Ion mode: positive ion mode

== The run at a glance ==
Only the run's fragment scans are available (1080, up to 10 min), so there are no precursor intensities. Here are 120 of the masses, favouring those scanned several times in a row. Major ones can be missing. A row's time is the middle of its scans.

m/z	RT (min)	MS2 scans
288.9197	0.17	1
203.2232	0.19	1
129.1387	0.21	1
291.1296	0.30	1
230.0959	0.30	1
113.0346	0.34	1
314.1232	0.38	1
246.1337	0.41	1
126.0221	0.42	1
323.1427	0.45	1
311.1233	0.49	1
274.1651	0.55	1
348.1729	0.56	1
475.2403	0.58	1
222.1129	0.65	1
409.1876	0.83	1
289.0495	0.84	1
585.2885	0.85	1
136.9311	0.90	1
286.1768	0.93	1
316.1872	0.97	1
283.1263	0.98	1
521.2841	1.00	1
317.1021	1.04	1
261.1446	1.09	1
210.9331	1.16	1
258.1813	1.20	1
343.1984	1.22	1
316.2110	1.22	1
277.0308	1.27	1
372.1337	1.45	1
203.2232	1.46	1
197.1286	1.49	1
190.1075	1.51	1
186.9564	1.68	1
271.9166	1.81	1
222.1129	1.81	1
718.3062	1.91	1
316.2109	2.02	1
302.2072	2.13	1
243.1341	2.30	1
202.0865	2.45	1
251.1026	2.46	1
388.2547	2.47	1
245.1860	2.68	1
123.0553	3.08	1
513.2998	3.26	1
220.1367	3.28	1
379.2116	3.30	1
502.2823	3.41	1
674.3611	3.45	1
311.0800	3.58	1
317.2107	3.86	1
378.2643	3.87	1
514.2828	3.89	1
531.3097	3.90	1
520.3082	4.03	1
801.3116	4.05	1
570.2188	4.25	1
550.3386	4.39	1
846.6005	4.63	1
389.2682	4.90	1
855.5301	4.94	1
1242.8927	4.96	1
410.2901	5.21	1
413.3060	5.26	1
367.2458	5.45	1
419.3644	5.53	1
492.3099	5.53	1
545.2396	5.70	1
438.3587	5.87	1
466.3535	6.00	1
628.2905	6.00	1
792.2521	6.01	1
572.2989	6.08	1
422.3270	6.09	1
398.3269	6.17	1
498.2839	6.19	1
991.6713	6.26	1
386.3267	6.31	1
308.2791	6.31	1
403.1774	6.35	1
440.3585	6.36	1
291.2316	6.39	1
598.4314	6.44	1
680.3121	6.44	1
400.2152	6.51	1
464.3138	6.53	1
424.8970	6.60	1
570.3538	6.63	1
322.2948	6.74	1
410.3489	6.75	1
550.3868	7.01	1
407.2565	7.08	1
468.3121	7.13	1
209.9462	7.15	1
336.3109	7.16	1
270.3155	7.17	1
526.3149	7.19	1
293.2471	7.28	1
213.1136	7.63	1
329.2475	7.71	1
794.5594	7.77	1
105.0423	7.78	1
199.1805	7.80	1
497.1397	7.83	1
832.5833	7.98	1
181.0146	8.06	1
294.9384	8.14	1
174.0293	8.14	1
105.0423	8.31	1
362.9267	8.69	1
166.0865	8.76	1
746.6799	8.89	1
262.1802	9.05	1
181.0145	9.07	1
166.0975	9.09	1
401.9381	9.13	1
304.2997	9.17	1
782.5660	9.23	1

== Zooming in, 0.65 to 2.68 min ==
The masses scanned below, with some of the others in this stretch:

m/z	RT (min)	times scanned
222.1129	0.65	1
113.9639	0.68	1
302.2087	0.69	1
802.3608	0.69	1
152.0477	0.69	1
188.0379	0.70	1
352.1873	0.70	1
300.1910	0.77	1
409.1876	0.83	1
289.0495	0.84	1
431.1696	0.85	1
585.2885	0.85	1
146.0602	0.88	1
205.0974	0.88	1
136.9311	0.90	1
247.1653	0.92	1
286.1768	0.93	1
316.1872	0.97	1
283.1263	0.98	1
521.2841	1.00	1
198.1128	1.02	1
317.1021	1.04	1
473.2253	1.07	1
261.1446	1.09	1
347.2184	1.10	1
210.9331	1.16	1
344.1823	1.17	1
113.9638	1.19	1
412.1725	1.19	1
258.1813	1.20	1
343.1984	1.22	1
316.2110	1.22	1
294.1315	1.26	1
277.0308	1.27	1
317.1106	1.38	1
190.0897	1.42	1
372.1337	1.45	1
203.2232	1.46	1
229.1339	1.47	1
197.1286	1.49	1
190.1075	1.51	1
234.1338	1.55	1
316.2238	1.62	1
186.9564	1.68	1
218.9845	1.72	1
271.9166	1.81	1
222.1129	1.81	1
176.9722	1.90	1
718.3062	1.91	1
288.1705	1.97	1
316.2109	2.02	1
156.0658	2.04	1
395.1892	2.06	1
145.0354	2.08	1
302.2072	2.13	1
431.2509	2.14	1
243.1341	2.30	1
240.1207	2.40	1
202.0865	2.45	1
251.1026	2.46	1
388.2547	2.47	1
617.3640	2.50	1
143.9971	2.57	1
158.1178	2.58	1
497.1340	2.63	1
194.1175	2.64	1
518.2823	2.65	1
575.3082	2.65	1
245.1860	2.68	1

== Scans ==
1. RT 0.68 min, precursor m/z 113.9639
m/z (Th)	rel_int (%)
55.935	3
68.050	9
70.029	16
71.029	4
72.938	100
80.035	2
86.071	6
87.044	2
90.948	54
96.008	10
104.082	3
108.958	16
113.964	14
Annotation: Probably not a sample metabolite as such: iron adduct ion, FeC2H4NO+. (p = 0.97)

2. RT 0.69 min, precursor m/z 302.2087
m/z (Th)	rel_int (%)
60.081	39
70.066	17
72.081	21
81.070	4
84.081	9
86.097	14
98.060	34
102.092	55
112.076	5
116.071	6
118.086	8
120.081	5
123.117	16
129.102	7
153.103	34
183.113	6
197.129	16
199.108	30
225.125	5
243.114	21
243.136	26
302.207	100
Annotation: Tentative composition C14H28N3O4+. This scan alone may not settle the call. (p = 0.63).
Annotated peaks:
- 60.081: C3H10N+
- 70.066: C4H8N+
- 72.081: C4H10N+
- 81.070: C6H9+
- 84.081: C5H10N+
- 86.097: C5H12N+
- 98.060: C5H8NO+
- 102.092: C5H12NO+
- 112.076: C6H10NO+
- 116.071: C5H10NO2+
- 118.086: C5H12NO2+
- 120.081: C8H10N+
- 123.117: C9H15+
- 129.102: C6H13N2O+
- 153.103: C8H13N2O+
- 183.113: C9H15N2O2+
- 197.129: C10H17N2O2+
- 199.108: C9H15N2O3+
- 225.125: C11H17N2O3+
- 302.207: C14H28N3O4+ precursor

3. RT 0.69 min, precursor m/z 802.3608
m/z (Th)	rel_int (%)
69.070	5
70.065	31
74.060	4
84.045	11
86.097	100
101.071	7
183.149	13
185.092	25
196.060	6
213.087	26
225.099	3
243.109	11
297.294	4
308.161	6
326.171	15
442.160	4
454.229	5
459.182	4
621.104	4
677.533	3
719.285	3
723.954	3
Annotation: C32H52N9O15+; most likely C32H51N9O15 as [M+H]+. No structure assigned. (p = 0.74).
Chance of each structure for C32H51N9O15 [M+H]+:
- CCC(C)C(NC(=O)C1CCCN1C(=O)C(N)CC(=O)O)C(=O)NC(CCC(N)=O)C(=O)NC(CC(N)=O)C(=O)NC(C(=O)NC(CC(=O)O)C(=O)O)C(C)O (in silico) 0.17
- none of these 0.83
Annotated peaks:
- 69.070: C5H9+
- 70.065: C4H8N+
- 74.060: C3H8NO+
- 84.045: C4H6NO+
- 86.097: C5H12N+
- 101.071: C4H9N2O+
- 183.149: C10H19N2O+
- 185.092: C8H13N2O3+
- 196.060: C9H10NO4+
- 213.087: C9H13N2O4+
- 326.171: C15H24N3O5+

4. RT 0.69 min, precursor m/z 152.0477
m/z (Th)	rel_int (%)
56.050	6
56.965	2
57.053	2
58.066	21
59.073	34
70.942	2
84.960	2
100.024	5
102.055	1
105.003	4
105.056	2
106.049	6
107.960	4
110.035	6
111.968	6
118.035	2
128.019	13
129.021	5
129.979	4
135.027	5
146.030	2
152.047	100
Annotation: Small ions: 58.066 C3H8N+, 56.050 C3H6N+. No confident formula. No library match.

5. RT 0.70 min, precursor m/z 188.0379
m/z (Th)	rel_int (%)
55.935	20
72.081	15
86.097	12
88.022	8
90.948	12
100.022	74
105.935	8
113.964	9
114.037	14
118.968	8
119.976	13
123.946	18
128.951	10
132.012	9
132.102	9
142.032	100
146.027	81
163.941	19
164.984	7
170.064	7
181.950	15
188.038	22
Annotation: Composition C7H10NO3S+; not identified further. Another ion of the same compound would help confirm this. (p = 0.96).
Annotated peaks:
- 72.081: C4H10N+
- 88.022: C3H6NS+
- 100.022: C4H6NS+
- 113.964: C3NO2S+
- 114.037: C5H8NS+
- 119.976: C2H2NO3S+
- 132.012: C4H6NO2S+
- 142.032: C6H8NOS+
- 146.027: C5H8NO2S+
- 188.038: C7H10NO3S+ precursor

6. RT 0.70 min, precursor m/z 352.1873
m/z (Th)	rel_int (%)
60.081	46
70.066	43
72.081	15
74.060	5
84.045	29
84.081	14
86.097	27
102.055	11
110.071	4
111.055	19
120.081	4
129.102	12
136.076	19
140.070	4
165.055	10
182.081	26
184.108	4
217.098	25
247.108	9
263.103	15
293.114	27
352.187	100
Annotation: Tentative composition C17H26N3O5+. (p = 0.90).
Annotated peaks:
- 60.081: C3H10N+
- 70.066: C4H8N+
- 72.081: C4H10N+
- 74.060: C3H8NO+
- 84.045: C4H6NO+
- 84.081: C5H10N+
- 86.097: C5H12N+
- 102.055: C4H8NO2+
- 110.071: C5H8N3+
- 111.055: C5H7N2O+
- 120.081: C8H10N+
- 129.102: C6H13N2O+
- 136.076: C8H10NO+
- 140.070: C7H10NO2+
- 165.055: C9H9O3+
- 182.081: C9H12NO3+
- 184.108: C8H14N3O2+
- 217.098: C12H13N2O2+
- 247.108: C13H15N2O3+
- 263.103: C13H15N2O4+
- 293.114: C14H17N2O5+
- 352.187: C17H26N3O5+ precursor

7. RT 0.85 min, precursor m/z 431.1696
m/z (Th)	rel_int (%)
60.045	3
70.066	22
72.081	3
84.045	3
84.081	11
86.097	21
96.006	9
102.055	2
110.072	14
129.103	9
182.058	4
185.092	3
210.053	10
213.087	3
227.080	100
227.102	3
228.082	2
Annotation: Composition C22H24N4NaO4+; not identified further. (p = 0.95).
Annotated peaks:
- 70.066: C4H8N+
- 84.081: C5H10N+
- 86.097: C5H12N+
- 96.006: C2H3NNaO2+
- 110.072: C5H8N3+
- 129.103: C6H13N2O+
- 210.053: C11H9NNaO2+
- 227.080: C11H12N2NaO2+

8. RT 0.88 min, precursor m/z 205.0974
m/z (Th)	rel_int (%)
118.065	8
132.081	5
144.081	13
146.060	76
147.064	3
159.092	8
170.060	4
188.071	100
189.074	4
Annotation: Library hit: Tryptophan; C11H12N2O2; [M+H]+; NC(Cc1c[nH]c2ccccc12)C(=O)O. Could also be O=C(O)CNCc1c[nH]c2ccccc12. Compound class: Organoheterocyclic compounds > Indoles and derivatives.
Annotated peaks:
- 118.065: C8H8N+
- 132.081: C9H10N+
- 144.081: C10H10N+
- 146.060: C9H8NO+
- 159.092: C10H11N2+
- 170.060: C11H8NO+
- 188.071: C11H10NO2+

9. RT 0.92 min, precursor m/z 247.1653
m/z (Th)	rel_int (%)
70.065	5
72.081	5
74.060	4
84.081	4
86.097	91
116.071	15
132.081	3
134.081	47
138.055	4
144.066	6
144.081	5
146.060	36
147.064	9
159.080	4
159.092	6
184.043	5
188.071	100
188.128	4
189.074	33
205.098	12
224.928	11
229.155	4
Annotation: C11H23N2O4+; most likely C11H22N2O4 as [M+H]+. No structure assigned. Much of the strong signal is not assigned to this ion.

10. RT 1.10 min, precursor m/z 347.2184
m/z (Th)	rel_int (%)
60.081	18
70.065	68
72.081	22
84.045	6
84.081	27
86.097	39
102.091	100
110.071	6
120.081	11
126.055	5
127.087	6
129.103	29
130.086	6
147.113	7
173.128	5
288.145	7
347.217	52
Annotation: Tentatively CC(C)(C)OC(=O)NCCCCC(NC(=O)OC(C)(C)C)C(=O)O (C16H30N2O6, [M+H]+). (p = 0.57).
Annotated peaks:
- 60.081: C3H10N+
- 70.065: C4H8N+
- 72.081: C4H10N+
- 84.045: C4H6NO+
- 84.081: C5H10N+
- 86.097: C5H12N+
- 102.091: C5H12NO+
- 120.081: C8H10N+
- 126.055: C6H8NO2+
- 127.087: C6H11N2O+
- 129.103: C6H13N2O+
- 130.086: C6H12NO2+
- 147.113: C6H15N2O2+
- 173.128: C8H17N2O2+
- 288.145: C13H22NO6+
- 347.217: C16H31N2O6+ precursor

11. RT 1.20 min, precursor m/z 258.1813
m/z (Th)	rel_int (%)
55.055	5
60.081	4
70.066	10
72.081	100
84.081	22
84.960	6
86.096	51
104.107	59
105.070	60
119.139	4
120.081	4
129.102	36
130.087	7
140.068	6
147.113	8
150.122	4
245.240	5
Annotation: Composition C12H24N3O3+; not identified further. Another ion of the same compound would help confirm this. (p = 0.92).
Annotated peaks:
- 55.055: C4H7+
- 70.066: C4H8N+
- 72.081: C4H10N+
- 84.081: C5H10N+
- 86.096: C5H12N+
- 104.107: C5H14NO+
- 105.070: C8H9+
- 120.081: C8H10N+
- 129.102: C6H13N2O+
- 130.087: C6H12NO2+
- 147.113: C6H15N2O2+

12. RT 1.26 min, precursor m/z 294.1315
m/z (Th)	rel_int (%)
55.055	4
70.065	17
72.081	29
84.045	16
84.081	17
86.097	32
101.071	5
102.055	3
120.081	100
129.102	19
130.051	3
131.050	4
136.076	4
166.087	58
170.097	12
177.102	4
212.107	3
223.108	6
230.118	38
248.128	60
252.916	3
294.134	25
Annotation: Small ions: 170.097 C12H12N+, 129.102 C6H13N2O+, 120.081 C8H10N+, 101.071 C4H9N2O+, 86.097 C5H12N+, 84.081 C5H10N+, 84.045 C4H6NO+, 72.081 C4H10N+, 70.065 C4H8N+. No confident formula. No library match.

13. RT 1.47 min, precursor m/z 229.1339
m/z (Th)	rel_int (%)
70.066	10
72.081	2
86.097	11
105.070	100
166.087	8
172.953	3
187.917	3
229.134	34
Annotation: Tentative composition C14H17N2O+. (p = 0.53).
Annotated peaks:
- 70.066: C4H8N+
- 86.097: C5H12N+
- 105.070: C8H9+
- 229.134: C14H17N2O+ precursor

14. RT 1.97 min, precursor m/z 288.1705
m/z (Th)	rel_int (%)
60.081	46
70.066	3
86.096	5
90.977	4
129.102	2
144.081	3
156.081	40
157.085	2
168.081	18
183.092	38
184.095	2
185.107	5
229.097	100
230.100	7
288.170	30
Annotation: Tentative composition C16H22N3O2+. (p = 0.59).
Chance of each structure for C16H22N3O2 [M]+:
- C[N+](C)(C)CC1NC(C(=O)O)Cc2c1[nH]c1ccccc21 (in silico) 0.20
- none of these 0.80
Annotated peaks:
- 60.081: C3H10N+
- 86.096: C5H12N+
- 156.081: C11H10N+
- 168.081: C12H10N+
- 183.092: C12H11N2+
- 185.107: C12H13N2+
- 229.097: C13H13N2O2+
- 288.170: C16H22N3O2+ precursor

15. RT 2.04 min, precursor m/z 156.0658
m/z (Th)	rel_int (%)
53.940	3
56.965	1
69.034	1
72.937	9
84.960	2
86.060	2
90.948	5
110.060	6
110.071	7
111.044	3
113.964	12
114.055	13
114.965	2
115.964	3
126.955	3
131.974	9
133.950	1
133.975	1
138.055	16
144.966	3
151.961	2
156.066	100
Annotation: C7H10NO3+; most likely C7H9NO3 as [M+H]+. No structure assigned.

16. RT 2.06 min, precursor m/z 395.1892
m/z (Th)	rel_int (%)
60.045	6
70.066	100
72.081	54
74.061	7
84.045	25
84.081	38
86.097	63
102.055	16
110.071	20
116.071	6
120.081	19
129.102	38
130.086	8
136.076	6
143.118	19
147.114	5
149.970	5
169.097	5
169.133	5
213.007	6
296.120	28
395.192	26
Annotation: Small ions: 143.118 C7H15N2O+, 120.081 C8H10N+, 116.071 C5H10NO2+, 110.071 C5H8N3+, 102.055 C4H8NO2+, 86.097 C5H12N+, 84.081 C5H10N+, 84.045 C4H6NO+, 74.061 C3H8NO+, 72.081 C4H10N+, 70.066 C4H8N+, 60.045 C2H6NO+. Tentative formulas, best first: C13H27N6O8+, score 0.22. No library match.

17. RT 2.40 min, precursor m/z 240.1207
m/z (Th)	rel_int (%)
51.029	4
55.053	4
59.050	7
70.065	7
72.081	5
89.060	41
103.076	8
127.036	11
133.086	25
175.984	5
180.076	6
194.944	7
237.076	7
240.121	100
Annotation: Tentative composition C10H19NNaO4+. (p = 0.76).
Annotated peaks:
- 59.050: C3H7O+
- 70.065: C4H8N+
- 72.081: C4H10N+
- 89.060: C4H9O2+
- 103.076: C5H11O2+
- 127.036: C4H8NaO3+
- 133.086: C6H13O3+
- 240.121: C10H19NNaO4+ precursor

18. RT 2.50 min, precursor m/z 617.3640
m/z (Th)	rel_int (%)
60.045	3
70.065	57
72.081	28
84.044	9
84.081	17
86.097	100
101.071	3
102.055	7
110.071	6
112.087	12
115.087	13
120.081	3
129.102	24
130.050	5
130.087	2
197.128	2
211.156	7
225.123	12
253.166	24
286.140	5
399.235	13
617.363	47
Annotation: C26H49N8O9+; most likely C26H48N8O9 as [M+H]+. No structure assigned. (p = 0.75).
Annotated peaks:
- 70.065: C4H8N+
- 72.081: C4H10N+
- 84.044: C4H6NO+
- 84.081: C5H10N+
- 86.097: C5H12N+
- 102.055: C4H8NO2+
- 110.071: C5H8N3+
- 112.087: C5H10N3+
- 115.087: C5H11N2O+
- 129.102: C6H13N2O+
- 130.050: C5H8NO3+
- 211.156: C10H19N4O+
- 225.123: C11H17N2O3+
- 286.140: C12H20N3O5+
- 617.363: C26H49N8O9+ precursor

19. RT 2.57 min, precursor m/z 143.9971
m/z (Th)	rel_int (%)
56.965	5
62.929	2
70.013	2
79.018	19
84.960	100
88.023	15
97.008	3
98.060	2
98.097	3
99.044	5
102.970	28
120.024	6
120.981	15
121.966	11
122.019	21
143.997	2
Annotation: Likely inorganic or metal-containing ion. This scan alone may not settle the call. (p = 0.78)

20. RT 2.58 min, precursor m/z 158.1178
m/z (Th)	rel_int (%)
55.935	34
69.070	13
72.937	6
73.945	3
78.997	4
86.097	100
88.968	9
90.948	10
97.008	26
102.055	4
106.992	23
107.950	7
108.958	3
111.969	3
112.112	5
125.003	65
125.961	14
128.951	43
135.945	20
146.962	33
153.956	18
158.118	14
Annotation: Composition C8H16NO2+; not identified further. This scan alone may not settle the call. Much of the strong signal is not assigned to this ion.

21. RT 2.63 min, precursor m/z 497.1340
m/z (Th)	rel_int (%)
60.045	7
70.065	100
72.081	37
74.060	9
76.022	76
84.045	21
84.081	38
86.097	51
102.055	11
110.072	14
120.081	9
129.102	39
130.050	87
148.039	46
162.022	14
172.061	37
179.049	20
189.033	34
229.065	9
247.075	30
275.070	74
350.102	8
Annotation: C20H25N4O9S+; most likely C20H24N4O9S as [M+H]+. No structure assigned. (p = 0.82).
Chance of each structure for C20H24N4O9S [M+H]+:
- CC(=O)NC(CCC(=O)NC(CSC(=O)c1ccccc1NC=O)C(=O)NCC(=O)O)C(=O)O (in silico) 0.17
- none of these 0.83
Annotated peaks:
- 60.045: C2H6NO+
- 70.065: C4H8N+
- 72.081: C4H10N+
- 74.060: C3H8NO+
- 76.022: C2H6NS+
- 84.045: C4H6NO+
- 84.081: C5H10N+
- 86.097: C5H12N+
- 102.055: C4H8NO2+
- 110.072: C5H8N3+
- 120.081: C8H10N+
- 129.102: C6H13N2O+
- 130.050: C5H8NO3+
- 148.039: C8H6NO2+
- 162.022: C5H8NO3S+
- 172.061: C7H10NO4+
- 350.102: C12H20N3O7S+

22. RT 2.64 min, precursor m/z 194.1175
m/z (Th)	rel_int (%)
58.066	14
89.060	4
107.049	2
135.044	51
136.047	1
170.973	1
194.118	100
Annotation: Tentatively (4-carboxyphenyl)methyl-trimethylazanium, C[N+](C)(C)Cc1ccc(C(=O)O)cc1 (C11H16NO2, [M]+). (p = 0.58).
Chance of each structure for C11H16NO2 [M]+:
- (4-carboxyphenyl)methyl-trimethylazanium, C[N+](C)(C)Cc1ccc(C(=O)O)cc1 0.58
- (3-carboxyphenyl)methyl-trimethylazanium, C[N+](C)(C)Cc1cccc(C(=O)O)c1 0.06
- none of these 0.36
Annotated peaks:
- 58.066: C3H8N+
- 107.049: C7H7O+
- 135.044: C8H7O2+
- 194.118: C11H16NO2+ precursor

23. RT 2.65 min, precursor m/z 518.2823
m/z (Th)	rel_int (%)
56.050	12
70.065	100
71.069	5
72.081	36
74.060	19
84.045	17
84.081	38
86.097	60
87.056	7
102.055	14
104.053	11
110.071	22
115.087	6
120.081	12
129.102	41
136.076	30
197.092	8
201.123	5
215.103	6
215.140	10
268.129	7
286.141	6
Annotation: C22H40N5O9+; most likely C22H39N5O9 as [M+H]+. No structure assigned. (p = 0.90). Class: Carboxylic acids and derivatives. This scan alone may not settle the call.
Annotated peaks:
- 56.050: C3H6N+
- 70.065: C4H8N+
- 72.081: C4H10N+
- 74.060: C3H8NO+
- 84.045: C4H6NO+
- 84.081: C5H10N+
- 86.097: C5H12N+
- 87.056: C3H7N2O+
- 102.055: C4H8NO2+
- 110.071: C5H8N3+
- 115.087: C5H11N2O+
- 120.081: C8H10N+
- 129.102: C6H13N2O+
- 136.076: C8H10NO+
- 197.092: C9H13N2O3+
- 201.123: C9H17N2O3+
- 215.103: C9H15N2O4+
- 215.140: C10H19N2O3+
- 268.129: C12H18N3O4+
- 286.141: C12H20N3O5+

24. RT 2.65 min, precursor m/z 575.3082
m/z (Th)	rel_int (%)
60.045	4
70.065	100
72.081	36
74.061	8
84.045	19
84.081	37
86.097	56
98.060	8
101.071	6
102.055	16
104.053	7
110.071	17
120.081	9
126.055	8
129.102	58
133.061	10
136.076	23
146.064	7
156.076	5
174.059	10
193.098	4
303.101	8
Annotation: Small ions: 156.076 C6H10N3O2+, 136.076 C8H10NO+, 129.102 C6H13N2O+, 126.055 C6H8NO2+, 120.081 C8H10N+, 110.071 C5H8N3+, 102.055 C4H8NO2+, 101.071 C4H9N2O+, 98.060 C5H8NO+, 86.097 C5H12N+, 84.081 C5H10N+, 84.045 C4H6NO+, 74.061 C3H8NO+, 72.081 C4H10N+, 70.065 C4H8N+. No confident formula. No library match.

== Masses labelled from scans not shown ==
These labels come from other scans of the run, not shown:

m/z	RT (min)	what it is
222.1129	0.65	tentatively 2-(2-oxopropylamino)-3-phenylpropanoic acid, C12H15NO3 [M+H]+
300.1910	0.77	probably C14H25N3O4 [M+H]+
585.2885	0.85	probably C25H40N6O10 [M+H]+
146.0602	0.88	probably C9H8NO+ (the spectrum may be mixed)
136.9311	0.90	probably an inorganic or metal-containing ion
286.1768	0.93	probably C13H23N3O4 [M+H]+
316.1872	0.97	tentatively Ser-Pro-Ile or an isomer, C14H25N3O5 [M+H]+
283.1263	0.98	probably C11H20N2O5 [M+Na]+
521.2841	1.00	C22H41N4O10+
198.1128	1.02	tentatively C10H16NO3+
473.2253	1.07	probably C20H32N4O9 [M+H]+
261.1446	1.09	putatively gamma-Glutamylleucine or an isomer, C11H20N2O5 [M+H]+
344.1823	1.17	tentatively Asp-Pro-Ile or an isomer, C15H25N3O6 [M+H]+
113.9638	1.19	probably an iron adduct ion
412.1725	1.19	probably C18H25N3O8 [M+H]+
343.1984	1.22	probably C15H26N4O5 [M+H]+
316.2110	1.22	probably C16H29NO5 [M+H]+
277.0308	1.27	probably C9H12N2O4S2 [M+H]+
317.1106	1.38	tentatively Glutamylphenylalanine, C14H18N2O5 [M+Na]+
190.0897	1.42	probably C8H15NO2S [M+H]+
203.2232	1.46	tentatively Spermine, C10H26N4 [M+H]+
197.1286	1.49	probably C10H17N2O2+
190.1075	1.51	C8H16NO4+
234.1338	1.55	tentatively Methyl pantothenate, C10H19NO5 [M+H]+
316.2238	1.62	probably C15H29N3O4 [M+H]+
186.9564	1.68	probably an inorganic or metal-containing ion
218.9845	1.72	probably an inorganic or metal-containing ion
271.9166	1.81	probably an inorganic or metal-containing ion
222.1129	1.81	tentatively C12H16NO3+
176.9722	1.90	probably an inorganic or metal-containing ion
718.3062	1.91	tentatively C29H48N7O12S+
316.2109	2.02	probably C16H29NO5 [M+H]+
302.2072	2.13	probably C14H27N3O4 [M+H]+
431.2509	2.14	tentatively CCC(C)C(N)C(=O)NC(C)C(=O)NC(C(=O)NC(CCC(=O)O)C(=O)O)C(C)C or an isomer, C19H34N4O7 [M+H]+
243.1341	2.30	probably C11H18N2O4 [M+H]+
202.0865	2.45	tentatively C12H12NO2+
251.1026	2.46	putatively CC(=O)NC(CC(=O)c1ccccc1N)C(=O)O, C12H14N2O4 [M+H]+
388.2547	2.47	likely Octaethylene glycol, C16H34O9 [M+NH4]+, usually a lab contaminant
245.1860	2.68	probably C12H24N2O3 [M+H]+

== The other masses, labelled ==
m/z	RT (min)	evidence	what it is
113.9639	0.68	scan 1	probably an iron adduct ion
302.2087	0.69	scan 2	tentatively C14H28N3O4+
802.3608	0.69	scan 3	probably C32H51N9O15 [M+H]+
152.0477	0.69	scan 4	not assigned
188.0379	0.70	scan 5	probably C7H10NO3S+
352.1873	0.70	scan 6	tentatively C17H26N3O5+
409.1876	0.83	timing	probably [2M+H]+ of the molecule that gives 205.0974 (putatively Tryptophan or an isomer)
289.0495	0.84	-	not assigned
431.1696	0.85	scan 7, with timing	probably [2M+Na]+ of the molecule that gives 205.0974 (putatively Tryptophan or an isomer)
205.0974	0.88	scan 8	putatively Tryptophan or an isomer, C11H12N2O2 [M+H]+
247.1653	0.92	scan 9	probably C11H22N2O4 [M+H]+ (the spectrum may be mixed)
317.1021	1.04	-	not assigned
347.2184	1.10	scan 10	tentatively CC(C)(C)OC(=O)NCCCCC(NC(=O)OC(C)(C)C)C(=O)O, C16H30N2O6 [M+H]+
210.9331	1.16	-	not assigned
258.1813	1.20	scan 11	probably C12H24N3O3+
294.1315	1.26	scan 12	not assigned
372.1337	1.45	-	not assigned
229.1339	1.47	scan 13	tentatively C14H17N2O+
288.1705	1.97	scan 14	tentatively C16H22N3O2+
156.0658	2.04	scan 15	probably C7H9NO3 [M+H]+
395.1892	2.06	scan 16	not assigned
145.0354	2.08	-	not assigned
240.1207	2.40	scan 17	tentatively C10H19NNaO4+
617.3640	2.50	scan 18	probably C26H48N8O9 [M+H]+
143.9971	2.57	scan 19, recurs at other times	probably an inorganic or metal-containing ion (perhaps background, or a peak's tail)
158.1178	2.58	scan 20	probably C8H16NO2+ (the spectrum may be mixed)
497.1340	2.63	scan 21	probably C20H24N4O9S [M+H]+
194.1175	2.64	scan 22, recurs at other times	tentatively (4-carboxyphenyl)methyl-trimethylazanium, C11H16NO2 [M]+, usually a lab contaminant (perhaps background, or a peak's tail)
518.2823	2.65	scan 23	probably C22H39N5O9 [M+H]+
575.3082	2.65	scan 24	not assigned

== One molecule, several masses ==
- At 0.88 min, 3 masses probably come from one molecule, putatively Tryptophan or an isomer (C11H12N2O2): 205.0974 [M+H]+, 409.1876 [2M+H]+ and 431.1696 [2M+Na]+.